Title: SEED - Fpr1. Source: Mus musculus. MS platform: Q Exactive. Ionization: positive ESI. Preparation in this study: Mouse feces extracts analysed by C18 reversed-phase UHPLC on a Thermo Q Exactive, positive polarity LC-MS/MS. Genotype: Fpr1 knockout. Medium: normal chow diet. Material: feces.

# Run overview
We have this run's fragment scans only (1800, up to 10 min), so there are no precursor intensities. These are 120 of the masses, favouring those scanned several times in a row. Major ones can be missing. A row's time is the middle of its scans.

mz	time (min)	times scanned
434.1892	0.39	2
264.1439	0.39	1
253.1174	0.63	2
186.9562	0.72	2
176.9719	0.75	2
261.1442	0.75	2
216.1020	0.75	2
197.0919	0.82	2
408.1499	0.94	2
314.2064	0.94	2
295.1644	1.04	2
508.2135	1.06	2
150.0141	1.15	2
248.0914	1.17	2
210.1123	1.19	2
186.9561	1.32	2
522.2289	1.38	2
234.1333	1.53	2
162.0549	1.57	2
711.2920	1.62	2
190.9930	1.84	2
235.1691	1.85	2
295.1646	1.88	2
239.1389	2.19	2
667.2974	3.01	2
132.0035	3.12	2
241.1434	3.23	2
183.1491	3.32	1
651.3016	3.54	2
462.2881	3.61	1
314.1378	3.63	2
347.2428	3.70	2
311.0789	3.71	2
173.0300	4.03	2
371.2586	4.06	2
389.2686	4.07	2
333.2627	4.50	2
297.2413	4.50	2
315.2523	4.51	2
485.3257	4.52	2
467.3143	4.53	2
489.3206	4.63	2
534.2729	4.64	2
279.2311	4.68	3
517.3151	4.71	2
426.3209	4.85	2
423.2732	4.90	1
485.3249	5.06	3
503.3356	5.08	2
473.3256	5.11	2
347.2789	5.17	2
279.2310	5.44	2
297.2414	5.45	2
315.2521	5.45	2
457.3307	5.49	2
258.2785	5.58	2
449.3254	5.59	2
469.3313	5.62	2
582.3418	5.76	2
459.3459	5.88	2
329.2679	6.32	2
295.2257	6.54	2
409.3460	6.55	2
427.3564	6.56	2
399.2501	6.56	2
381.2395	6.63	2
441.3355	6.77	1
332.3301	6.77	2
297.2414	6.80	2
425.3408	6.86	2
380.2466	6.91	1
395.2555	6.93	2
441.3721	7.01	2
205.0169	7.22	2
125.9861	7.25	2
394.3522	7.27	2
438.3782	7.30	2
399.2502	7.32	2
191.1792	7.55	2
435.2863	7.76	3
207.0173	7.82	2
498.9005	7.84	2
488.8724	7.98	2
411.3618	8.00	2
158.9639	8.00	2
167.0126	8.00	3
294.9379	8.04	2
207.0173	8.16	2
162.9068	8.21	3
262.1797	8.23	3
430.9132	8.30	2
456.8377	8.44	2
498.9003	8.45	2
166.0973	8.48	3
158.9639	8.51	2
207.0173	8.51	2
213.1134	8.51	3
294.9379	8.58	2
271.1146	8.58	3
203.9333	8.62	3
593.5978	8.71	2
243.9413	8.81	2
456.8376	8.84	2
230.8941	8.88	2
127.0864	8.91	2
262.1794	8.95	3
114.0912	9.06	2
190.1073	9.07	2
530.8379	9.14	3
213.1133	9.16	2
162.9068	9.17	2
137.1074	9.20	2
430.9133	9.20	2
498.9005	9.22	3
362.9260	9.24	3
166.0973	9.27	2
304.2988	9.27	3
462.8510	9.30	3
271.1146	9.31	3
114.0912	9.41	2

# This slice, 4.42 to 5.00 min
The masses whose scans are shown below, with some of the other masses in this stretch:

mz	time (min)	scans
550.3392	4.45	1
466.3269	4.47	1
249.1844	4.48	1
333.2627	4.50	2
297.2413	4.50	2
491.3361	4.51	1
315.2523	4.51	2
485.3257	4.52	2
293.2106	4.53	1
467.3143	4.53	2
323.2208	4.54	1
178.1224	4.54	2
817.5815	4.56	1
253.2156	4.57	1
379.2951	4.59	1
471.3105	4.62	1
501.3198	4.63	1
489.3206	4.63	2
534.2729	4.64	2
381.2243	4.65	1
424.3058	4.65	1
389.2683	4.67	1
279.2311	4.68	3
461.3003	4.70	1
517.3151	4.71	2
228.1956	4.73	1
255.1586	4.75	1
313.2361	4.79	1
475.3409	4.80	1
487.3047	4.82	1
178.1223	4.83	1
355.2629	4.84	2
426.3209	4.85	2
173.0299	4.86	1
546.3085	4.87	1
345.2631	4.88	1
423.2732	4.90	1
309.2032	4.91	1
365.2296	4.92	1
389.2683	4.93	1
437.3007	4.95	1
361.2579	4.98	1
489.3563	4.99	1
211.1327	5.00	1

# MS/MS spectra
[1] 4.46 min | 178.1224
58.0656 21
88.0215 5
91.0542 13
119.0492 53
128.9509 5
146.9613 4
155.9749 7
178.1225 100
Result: The ion is C11H16NO+. (p = 1.00).
Structure candidates for C11H16NO [M]+, most likely first:
(3-formylphenyl)methyl-trimethylazanium, C[N+](C)(C)Cc1cccc(C=O)c1, p=34%
(2-formylphenyl)methyl-trimethylazanium, C[N+](C)(C)Cc1ccccc1C=O, p=27%
trimethyl(phenacyl)azanium, C[N+](C)(C)CC(=O)c1ccccc1, p=16%
(4-formylphenyl)methyl-trimethylazanium, C[N+](C)(C)Cc1ccc(C=O)cc1, p=4%
none of these, p=19%
Peaks:
178.1225: C11H16NO+ precursor
119.0492: C8H7O+
91.0542: C7H7+
58.0656: C3H8N+

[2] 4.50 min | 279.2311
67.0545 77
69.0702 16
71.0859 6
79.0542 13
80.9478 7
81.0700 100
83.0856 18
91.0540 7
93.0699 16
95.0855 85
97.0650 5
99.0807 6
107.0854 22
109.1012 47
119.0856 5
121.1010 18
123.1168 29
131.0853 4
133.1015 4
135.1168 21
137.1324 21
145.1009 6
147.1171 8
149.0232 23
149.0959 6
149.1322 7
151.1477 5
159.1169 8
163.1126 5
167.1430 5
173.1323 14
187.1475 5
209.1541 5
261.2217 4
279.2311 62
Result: The ion is C18H31O2+. (p = 1.00).
Peaks:
279.2311: C18H31O2+ precursor
261.2217: C18H29O+
209.1541: C13H21O2+
167.1430: C11H19O+
163.1126: C11H15O+
151.1477: C11H19+
149.1322: C11H17+
149.0959: C10H13O+
147.1171: C11H15+
145.1009: C11H13+
137.1324: C10H17+
135.1168: C10H15+
133.1015: C10H13+
131.0853: C10H11+
123.1168: C9H15+
121.1010: C9H13+
119.0856: C9H11+
109.1012: C8H13+
107.0854: C8H11+
99.0807: C6H11O+
97.0650: C6H9O+
95.0855: C7H11+
93.0699: C7H9+
91.0540: C7H7+
83.0856: C6H11+
81.0700: C6H9+
79.0542: C6H7+
71.0859: C5H11+
69.0702: C5H9+
67.0545: C5H7+

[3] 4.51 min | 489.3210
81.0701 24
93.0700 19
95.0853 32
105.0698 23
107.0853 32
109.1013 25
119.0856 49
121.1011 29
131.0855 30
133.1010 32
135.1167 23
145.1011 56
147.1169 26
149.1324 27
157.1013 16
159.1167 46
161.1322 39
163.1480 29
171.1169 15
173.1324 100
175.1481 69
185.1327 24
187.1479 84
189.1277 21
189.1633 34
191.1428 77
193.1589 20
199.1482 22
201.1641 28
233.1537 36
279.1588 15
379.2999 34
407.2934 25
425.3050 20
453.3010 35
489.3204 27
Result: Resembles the [M+H-H2O]+ spectrum of Arjungenin (CC1(C)CCC2(C(=O)O)CCC3(C)C(=CCC4C5(C)CC(O)C(O)C(C)(CO)C5CCC43C)C2C1O, m/z 487.3418); the precursor differs by +O -CH2. That gives C29H45O6+. The formula is firmer than the structure.
Peaks:
489.3204: C29H45O6+ precursor
453.3010: C29H41O4+
407.2934: C28H39O2+
201.1641: C15H21+
199.1482: C15H19+
191.1428: C13H19O+
189.1633: C14H21+
189.1277: C13H17O+
187.1479: C14H19+
185.1327: C14H17+
175.1481: C13H19+
173.1324: C13H17+
171.1169: C13H15+
163.1480: C12H19+
161.1322: C12H17+
159.1167: C12H15+
157.1013: C12H13+
147.1169: C11H15+
145.1011: C11H13+
135.1167: C10H15+
133.1010: C10H13+
131.0855: C10H11+
121.1011: C9H13+
119.0856: C9H11+
109.1013: C8H13+
105.0698: C8H9+
95.0853: C7H11+
93.0700: C7H9+

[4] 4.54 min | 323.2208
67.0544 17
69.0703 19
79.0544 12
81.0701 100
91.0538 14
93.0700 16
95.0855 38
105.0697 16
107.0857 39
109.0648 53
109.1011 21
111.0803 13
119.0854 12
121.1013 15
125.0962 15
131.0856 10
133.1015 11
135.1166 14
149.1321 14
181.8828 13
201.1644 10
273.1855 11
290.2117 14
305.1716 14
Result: The ion is C19H31O4+. (p = 0.96).
Structure candidates for C19H30O4 [M+H]+, most likely first:
CCC1C(=O)OC1CCCCC(C)CC(C)=CC(C)=CC(=O)O, p=13%
methyl 16-methoxy-9-oxoheptadeca-10,12,14-trienoate, COC(=O)CCCCCCCC(=O)C=CC=CC=CC(C)OC, p=4%
none of these, p=83%
Peaks:
273.1855: C18H25O2+
201.1644: C15H21+
149.1321: C11H17+
135.1166: C10H15+
133.1015: C10H13+
131.0856: C10H11+
125.0962: C8H13O+
121.1013: C9H13+
119.0854: C9H11+
111.0803: C7H11O+
109.1011: C8H13+
109.0648: C7H9O+
107.0857: C8H11+
105.0697: C8H9+
95.0855: C7H11+
93.0700: C7H9+
91.0538: C7H7+
81.0701: C6H9+
79.0544: C6H7+
69.0703: C5H9+
67.0544: C5H7+

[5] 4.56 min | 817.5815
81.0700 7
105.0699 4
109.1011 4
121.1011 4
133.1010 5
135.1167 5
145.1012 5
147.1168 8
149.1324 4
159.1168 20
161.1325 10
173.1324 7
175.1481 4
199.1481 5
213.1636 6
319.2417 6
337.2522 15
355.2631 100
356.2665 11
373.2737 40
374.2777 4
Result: The ion is C48H81O10+. (p = 1.00).
Peaks:
373.2737: C24H37O3+
355.2631: C24H35O2+
337.2522: C24H33O+
319.2417: C24H31+
213.1636: C16H21+
199.1481: C15H19+
175.1481: C13H19+
173.1324: C13H17+
161.1325: C12H17+
159.1168: C12H15+
149.1324: C11H17+
147.1168: C11H15+
145.1012: C11H13+
135.1167: C10H15+
133.1010: C10H13+
121.1011: C9H13+
109.1011: C8H13+
105.0699: C8H9+
81.0700: C6H9+

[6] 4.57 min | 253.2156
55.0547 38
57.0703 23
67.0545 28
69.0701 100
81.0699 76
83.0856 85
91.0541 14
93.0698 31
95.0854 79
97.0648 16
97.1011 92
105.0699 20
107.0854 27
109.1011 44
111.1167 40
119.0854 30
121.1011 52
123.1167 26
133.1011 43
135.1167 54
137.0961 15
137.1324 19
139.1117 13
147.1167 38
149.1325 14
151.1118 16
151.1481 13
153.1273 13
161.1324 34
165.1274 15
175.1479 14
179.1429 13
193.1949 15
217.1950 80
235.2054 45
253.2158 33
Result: The ion is C16H29O2+. (p = 1.00).
Peaks:
253.2158: C16H29O2+ precursor
235.2054: C16H27O+
217.1950: C16H25+
193.1949: C14H25+
179.1429: C12H19O+
175.1479: C13H19+
165.1274: C11H17O+
153.1273: C10H17O+
151.1481: C11H19+
151.1118: C10H15O+
149.1325: C11H17+
139.1117: C9H15O+
137.1324: C10H17+
137.0961: C9H13O+
135.1167: C10H15+
133.1011: C10H13+
123.1167: C9H15+
121.1011: C9H13+
119.0854: C9H11+
111.1167: C8H15+
109.1011: C8H13+
107.0854: C8H11+
105.0699: C8H9+
97.1011: C7H13+
97.0648: C6H9O+
95.0854: C7H11+
93.0698: C7H9+
91.0541: C7H7+
83.0856: C6H11+
81.0699: C6H9+
69.0701: C5H9+
67.0545: C5H7+
57.0703: C4H9+
55.0547: C4H7+

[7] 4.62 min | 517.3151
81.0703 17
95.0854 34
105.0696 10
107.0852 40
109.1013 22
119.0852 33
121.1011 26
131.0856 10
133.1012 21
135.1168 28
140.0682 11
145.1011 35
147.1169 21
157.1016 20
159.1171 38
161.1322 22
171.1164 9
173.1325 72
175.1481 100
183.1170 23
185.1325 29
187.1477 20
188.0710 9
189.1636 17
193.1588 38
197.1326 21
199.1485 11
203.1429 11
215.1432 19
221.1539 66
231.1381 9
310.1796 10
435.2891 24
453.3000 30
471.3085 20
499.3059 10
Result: Level 3: related to the [M+H]+ ion of ilexgeninA, CC1CCC2(C(=O)O)CCC3(C)C(=CCC4C5(C)CCC(O)C(C)(C(=O)O)C5CCC43C)C2C1(C)O, with +O -H2 (+13.9793 Da). Ion C30H45O7+, neutral C30H44O7. Reads as CH2 oxidized to a carbonyl. The scaffold is a hypothesis.
Peaks:
499.3059: C30H43O6+
453.3000: C29H41O4+
435.2891: C29H39O3+
221.1539: C14H21O2+
215.1432: C15H19O+
203.1429: C14H19O+
199.1485: C15H19+
193.1588: C13H21O+
189.1636: C14H21+
187.1477: C14H19+
185.1325: C14H17+
175.1481: C13H19+
173.1325: C13H17+
171.1164: C13H15+
161.1322: C12H17+
159.1171: C12H15+
157.1016: C12H13+
147.1169: C11H15+
145.1011: C11H13+
135.1168: C10H15+
133.1012: C10H13+
131.0856: C10H11+
121.1011: C9H13+
119.0852: C9H11+
109.1013: C8H13+
107.0852: C8H11+
105.0696: C8H9+
95.0854: C7H11+
81.0703: C6H9+

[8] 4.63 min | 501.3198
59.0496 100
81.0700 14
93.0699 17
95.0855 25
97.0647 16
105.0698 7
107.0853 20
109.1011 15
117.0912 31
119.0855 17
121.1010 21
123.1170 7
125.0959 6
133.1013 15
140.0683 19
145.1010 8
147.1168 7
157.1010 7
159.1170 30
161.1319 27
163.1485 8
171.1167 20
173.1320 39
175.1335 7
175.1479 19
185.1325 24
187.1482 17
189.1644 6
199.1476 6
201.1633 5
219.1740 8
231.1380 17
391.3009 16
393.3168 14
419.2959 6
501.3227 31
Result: The ion is C30H45O6+. (p = 1.00).
Peaks:
501.3227: C30H45O6+ precursor
419.2959: C29H39O2+
393.3168: C28H41O+
391.3009: C28H39O+
231.1380: C15H19O2+
219.1740: C15H23O+
201.1633: C15H21+
199.1476: C15H19+
189.1644: C14H21+
187.1482: C14H19+
185.1325: C14H17+
175.1479: C13H19+
175.1335: C9H19O3+
173.1320: C13H17+
171.1167: C13H15+
163.1485: C12H19+
161.1319: C12H17+
159.1170: C12H15+
157.1010: C12H13+
147.1168: C11H15+
145.1010: C11H13+
133.1013: C10H13+
125.0959: C8H13O+
123.1170: C9H15+
121.1010: C9H13+
119.0855: C9H11+
117.0912: C6H13O2+
109.1011: C8H13+
107.0853: C8H11+
105.0698: C8H9+
97.0647: C6H9O+
95.0855: C7H11+
93.0699: C7H9+
81.0700: C6H9+
59.0496: C3H7O+

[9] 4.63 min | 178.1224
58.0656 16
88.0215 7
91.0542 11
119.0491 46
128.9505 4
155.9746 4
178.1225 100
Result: The ion is C11H16NO+. (p = 1.00).
Structure candidates for C11H16NO [M]+, most likely first:
(3-formylphenyl)methyl-trimethylazanium, C[N+](C)(C)Cc1cccc(C=O)c1, p=34%
(2-formylphenyl)methyl-trimethylazanium, C[N+](C)(C)Cc1ccccc1C=O, p=27%
trimethyl(phenacyl)azanium, C[N+](C)(C)CC(=O)c1ccccc1, p=16%
(4-formylphenyl)methyl-trimethylazanium, C[N+](C)(C)Cc1ccc(C=O)cc1, p=4%
none of these, p=19%
Peaks:
178.1225: C11H16NO+ precursor
119.0491: C8H7O+
91.0542: C7H7+
58.0656: C3H8N+

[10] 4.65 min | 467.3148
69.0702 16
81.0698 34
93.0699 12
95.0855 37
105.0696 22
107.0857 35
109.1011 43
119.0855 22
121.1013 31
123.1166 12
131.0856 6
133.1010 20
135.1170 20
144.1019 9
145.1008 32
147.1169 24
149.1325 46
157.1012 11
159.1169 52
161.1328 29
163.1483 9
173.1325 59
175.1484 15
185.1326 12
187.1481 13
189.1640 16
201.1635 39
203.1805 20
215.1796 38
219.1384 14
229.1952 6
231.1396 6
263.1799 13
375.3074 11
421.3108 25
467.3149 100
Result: The ion is C30H43O4+. (p = 0.99).
Peaks:
467.3149: C30H43O4+ precursor
421.3108: C29H41O2+
263.1799: C20H23+
229.1952: C17H25+
219.1384: C14H19O2+
215.1796: C16H23+
203.1805: C15H23+
201.1635: C15H21+
189.1640: C14H21+
187.1481: C14H19+
185.1326: C14H17+
175.1484: C13H19+
173.1325: C13H17+
163.1483: C12H19+
161.1328: C12H17+
159.1169: C12H15+
157.1012: C12H13+
149.1325: C11H17+
147.1169: C11H15+
145.1008: C11H13+
135.1170: C10H15+
133.1010: C10H13+
131.0856: C10H11+
123.1166: C9H15+
121.1013: C9H13+
119.0855: C9H11+
109.1011: C8H13+
107.0857: C8H11+
105.0696: C8H9+
95.0855: C7H11+
93.0699: C7H9+
81.0698: C6H9+
69.0702: C5H9+

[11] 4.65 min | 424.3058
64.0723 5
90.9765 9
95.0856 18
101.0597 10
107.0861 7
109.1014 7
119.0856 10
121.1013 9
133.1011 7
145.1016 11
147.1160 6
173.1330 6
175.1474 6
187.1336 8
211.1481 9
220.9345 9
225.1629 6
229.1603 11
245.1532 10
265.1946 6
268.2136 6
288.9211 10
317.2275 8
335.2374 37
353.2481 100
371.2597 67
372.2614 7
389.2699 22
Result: [M+NH4]+ of C24H38O5; probably CC(CCC(=O)O)C1CCC2C3C(=O)C(O)C4CC(O)CCC4(C)C3CCC12C or a near isomer. (p = 0.71).
Structure candidates for C24H38O5 [M+NH4]+, most likely first:
CC(CCC(=O)O)C1CCC2C3C(=O)C(O)C4CC(O)CCC4(C)C3CCC12C, p=14%
none of these, p=86%
Peaks:
389.2699: C24H37O4+
371.2597: C24H35O3+
353.2481: C24H33O2+
335.2374: C24H31O+
225.1629: C17H21+
211.1481: C16H19+
187.1336: C10H19O3+
175.1474: C13H19+
173.1330: C13H17+
147.1160: C11H15+
145.1016: C11H13+
133.1011: C10H13+
121.1013: C9H13+
119.0856: C9H11+
109.1014: C8H13+
107.0861: C8H11+
101.0597: C5H9O2+
95.0856: C7H11+

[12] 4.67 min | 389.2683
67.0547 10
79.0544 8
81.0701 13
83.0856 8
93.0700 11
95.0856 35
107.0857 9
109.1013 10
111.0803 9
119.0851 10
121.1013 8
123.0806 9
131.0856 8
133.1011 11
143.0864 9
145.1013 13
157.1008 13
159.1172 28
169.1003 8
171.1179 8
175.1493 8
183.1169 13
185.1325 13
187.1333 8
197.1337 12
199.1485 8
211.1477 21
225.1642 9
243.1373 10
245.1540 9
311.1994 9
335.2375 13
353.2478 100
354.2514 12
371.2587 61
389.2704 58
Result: Appears at about the same time as scan 11, and together they fit one molecule, C24H38O5, as [M+NH4]+ there and [M+H-H2O]+ here. That would make the ion C24H37O4+.
Peaks:
389.2704: C24H37O4+ precursor
371.2587: C24H35O3+
353.2478: C24H33O2+
335.2375: C24H31O+
311.1994: C21H27O2+
245.1540: C16H21O2+
243.1373: C16H19O2+
225.1642: C17H21+
211.1477: C16H19+
199.1485: C15H19+
187.1333: C10H19O3+
185.1325: C14H17+
183.1169: C14H15+
169.1003: C13H13+
159.1172: C12H15+
157.1008: C12H13+
145.1013: C11H13+
143.0864: C11H11+
133.1011: C10H13+
131.0856: C10H11+
123.0806: C8H11O+
121.1013: C9H13+
119.0851: C9H11+
111.0803: C7H11O+
109.1013: C8H13+
107.0857: C8H11+
95.0856: C7H11+
93.0700: C7H9+
83.0856: C6H11+
81.0701: C6H9+
79.0544: C6H7+
67.0547: C5H7+

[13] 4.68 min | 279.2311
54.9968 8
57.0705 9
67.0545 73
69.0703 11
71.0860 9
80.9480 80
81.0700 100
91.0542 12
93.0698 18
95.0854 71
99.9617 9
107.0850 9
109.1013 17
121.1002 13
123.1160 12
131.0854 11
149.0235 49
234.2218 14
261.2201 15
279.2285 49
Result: The ion is C18H31O2+. (p = 0.99).
Peaks:
279.2285: C18H31O2+ precursor
261.2201: C18H29O+
131.0854: C10H11+
123.1160: C9H15+
121.1002: C9H13+
109.1013: C8H13+
107.0850: C8H11+
95.0854: C7H11+
93.0698: C7H9+
91.0542: C7H7+
81.0700: C6H9+
71.0860: C5H11+
69.0703: C5H9+
67.0545: C5H7+
57.0705: C4H9+

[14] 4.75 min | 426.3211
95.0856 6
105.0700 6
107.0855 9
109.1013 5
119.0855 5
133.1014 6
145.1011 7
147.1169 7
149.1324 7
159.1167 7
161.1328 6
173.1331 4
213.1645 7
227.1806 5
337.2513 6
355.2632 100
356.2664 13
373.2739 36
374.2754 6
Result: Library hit: cholic acid; C24H40O5; [M+NH4]+; CC(CCC(=O)O)C1CCC2C3C(O)CC4CC(O)CCC4(C)C3CC(O)C12C.
Peaks:
373.2739: C24H37O3+
355.2632: C24H35O2+
337.2513: C24H33O+
227.1806: C17H23+
213.1645: C16H21+
173.1331: C13H17+
161.1328: C12H17+
159.1167: C12H15+
147.1169: C11H15+
145.1011: C11H13+
133.1014: C10H13+
119.0855: C9H11+
109.1013: C8H13+
107.0855: C8H11+
105.0700: C8H9+
95.0856: C7H11+

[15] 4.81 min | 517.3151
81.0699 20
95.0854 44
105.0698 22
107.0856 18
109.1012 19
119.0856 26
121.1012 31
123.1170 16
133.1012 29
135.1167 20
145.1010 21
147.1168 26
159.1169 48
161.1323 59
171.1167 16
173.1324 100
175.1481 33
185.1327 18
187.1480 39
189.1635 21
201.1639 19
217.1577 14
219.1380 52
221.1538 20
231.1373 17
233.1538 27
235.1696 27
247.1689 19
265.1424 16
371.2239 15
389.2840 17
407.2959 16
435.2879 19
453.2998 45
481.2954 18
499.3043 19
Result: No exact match. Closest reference: ilexgeninA, CC1CCC2(C(=O)O)CCC3(C)C(=CCC4C5(C)CCC(O)C(C)(C(=O)O)C5CCC43C)C2C1(C)O ([M+H]+ 503.3367), shifted by +13.9793 (+O -H2). So [M+H]+ of C30H44O7. Probably CH2 oxidized to a carbonyl; the site is not known. The scaffold is a hypothesis.
Peaks:
499.3043: C30H43O6+
481.2954: C30H41O5+
453.2998: C29H41O4+
435.2879: C29H39O3+
407.2959: C28H39O2+
247.1689: C16H23O2+
233.1538: C15H21O2+
221.1538: C14H21O2+
219.1380: C14H19O2+
201.1639: C15H21+
189.1635: C14H21+
187.1480: C14H19+
185.1327: C14H17+
175.1481: C13H19+
173.1324: C13H17+
171.1167: C13H15+
161.1323: C12H17+
159.1169: C12H15+
147.1168: C11H15+
145.1010: C11H13+
135.1167: C10H15+
133.1012: C10H13+
121.1012: C9H13+
119.0856: C9H11+
109.1012: C8H13+
107.0856: C8H11+
105.0698: C8H9+
95.0854: C7H11+
81.0699: C6H9+

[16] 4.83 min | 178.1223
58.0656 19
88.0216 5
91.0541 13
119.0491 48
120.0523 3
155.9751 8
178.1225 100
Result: The ion is C11H16NO+. (p = 1.00).
Structure candidates for C11H16NO [M]+, most likely first:
(3-formylphenyl)methyl-trimethylazanium, C[N+](C)(C)Cc1cccc(C=O)c1, p=34%
(2-formylphenyl)methyl-trimethylazanium, C[N+](C)(C)Cc1ccccc1C=O, p=27%
trimethyl(phenacyl)azanium, C[N+](C)(C)CC(=O)c1ccccc1, p=16%
(4-formylphenyl)methyl-trimethylazanium, C[N+](C)(C)Cc1ccc(C=O)cc1, p=4%
none of these, p=19%
Peaks:
178.1225: C11H16NO+ precursor
119.0491: C8H7O+
91.0541: C7H7+
58.0656: C3H8N+

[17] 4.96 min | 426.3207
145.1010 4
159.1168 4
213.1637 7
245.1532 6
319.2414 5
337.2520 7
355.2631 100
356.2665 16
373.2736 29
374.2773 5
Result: [M+NH4]+, C24H40O5, CC(CCC(=O)O)C1CCC2C3C(O)CC4CC(O)CCC4(C)C3CC(O)C12C, cholic acid [level 2] A positional isomer or stereoisomer could give the same spectrum.
Peaks:
373.2736: C24H37O3+
355.2631: C24H35O2+
337.2520: C24H33O+
213.1637: C16H21+
159.1168: C12H15+
145.1010: C11H13+

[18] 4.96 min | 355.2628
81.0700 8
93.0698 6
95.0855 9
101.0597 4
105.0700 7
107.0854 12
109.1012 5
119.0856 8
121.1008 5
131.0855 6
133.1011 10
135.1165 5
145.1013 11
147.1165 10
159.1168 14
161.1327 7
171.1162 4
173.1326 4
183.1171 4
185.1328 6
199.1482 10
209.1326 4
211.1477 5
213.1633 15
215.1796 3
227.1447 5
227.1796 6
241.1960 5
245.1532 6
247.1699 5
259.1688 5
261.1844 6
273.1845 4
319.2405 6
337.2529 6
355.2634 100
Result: The ion is C24H35O2+. (p = 1.00). Likely class: Steroids and steroid derivatives.
Peaks:
355.2634: C24H35O2+ precursor
337.2529: C24H33O+
319.2405: C24H31+
273.1845: C18H25O2+
261.1844: C17H25O2+
259.1688: C17H23O2+
247.1699: C16H23O2+
245.1532: C16H21O2+
241.1960: C18H25+
227.1796: C17H23+
215.1796: C16H23+
213.1633: C16H21+
211.1477: C16H19+
209.1326: C16H17+
199.1482: C15H19+
185.1328: C14H17+
183.1171: C14H15+
173.1326: C13H17+
171.1162: C13H15+
161.1327: C12H17+
159.1168: C12H15+
147.1165: C11H15+
145.1013: C11H13+
135.1165: C10H15+
133.1011: C10H13+
131.0855: C10H11+
121.1008: C9H13+
119.0856: C9H11+
109.1012: C8H13+
107.0854: C8H11+
105.0700: C8H9+
101.0597: C5H9O2+
95.0855: C7H11+
93.0698: C7H9+
81.0700: C6H9+

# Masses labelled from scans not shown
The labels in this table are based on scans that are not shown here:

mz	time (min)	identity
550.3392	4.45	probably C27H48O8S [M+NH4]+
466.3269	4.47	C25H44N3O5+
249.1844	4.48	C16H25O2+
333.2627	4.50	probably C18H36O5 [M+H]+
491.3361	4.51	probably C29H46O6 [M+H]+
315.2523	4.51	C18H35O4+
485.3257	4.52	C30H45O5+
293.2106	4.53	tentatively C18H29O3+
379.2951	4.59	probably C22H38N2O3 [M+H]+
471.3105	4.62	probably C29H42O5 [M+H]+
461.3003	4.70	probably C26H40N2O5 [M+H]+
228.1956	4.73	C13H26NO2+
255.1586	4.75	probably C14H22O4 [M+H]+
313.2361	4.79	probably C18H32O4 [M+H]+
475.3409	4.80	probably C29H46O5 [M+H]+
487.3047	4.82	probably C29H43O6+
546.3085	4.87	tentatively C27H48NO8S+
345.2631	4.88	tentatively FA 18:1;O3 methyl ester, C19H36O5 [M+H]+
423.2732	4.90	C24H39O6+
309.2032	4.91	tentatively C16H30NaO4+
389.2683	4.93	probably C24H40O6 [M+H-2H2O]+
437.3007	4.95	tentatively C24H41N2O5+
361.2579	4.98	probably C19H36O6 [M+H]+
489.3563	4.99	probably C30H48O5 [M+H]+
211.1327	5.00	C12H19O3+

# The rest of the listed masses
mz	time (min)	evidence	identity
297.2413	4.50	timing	probably [M+H-2H2O]+ of the molecule that gives 333.2627 (C18H36O5)
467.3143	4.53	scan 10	C30H43O4+
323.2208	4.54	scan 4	C19H31O4+
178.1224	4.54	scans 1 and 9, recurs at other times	C11H16NO+ (perhaps background, or a peak's tail)
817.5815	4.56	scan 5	C48H81O10+
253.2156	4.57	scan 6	C16H29O2+
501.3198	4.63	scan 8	C30H45O6+
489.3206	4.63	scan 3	C29H45O6+
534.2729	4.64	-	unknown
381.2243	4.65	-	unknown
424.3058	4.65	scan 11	likely CC(CCC(=O)O)C1CCC2C3C(=O)C(O)C4CC(O)CCC4(C)C3CCC12C or an isomer, C24H38O5 [M+NH4]+
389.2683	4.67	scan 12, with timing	probably [M+H-H2O]+ of the molecule that gives 424.3058 (C24H38O5)
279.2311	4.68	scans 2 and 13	C18H31O2+
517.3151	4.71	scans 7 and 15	probably C30H44O7 [M+H]+
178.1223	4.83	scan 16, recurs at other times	C11H16NO+ (perhaps background, or a peak's tail)
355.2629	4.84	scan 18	C24H35O2+
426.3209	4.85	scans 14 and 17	putatively cholic acid, C24H40O5 [M+NH4]+
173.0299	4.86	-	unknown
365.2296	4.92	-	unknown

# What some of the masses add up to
- At 4.50 min, 2 masses probably come from one molecule, C18H36O5: 333.2627 [M+H]+ and 297.2413 [M+H-2H2O]+.
- At 4.65 min, 2 masses probably come from one molecule, likely CC(CCC(=O)O)C1CCC2C3C(=O)C(O)C4CC(O)CCC4(C)C3CCC12C or an isomer (C24H38O5): 424.3058 [M+NH4]+ and 389.2683 [M+H-H2O]+.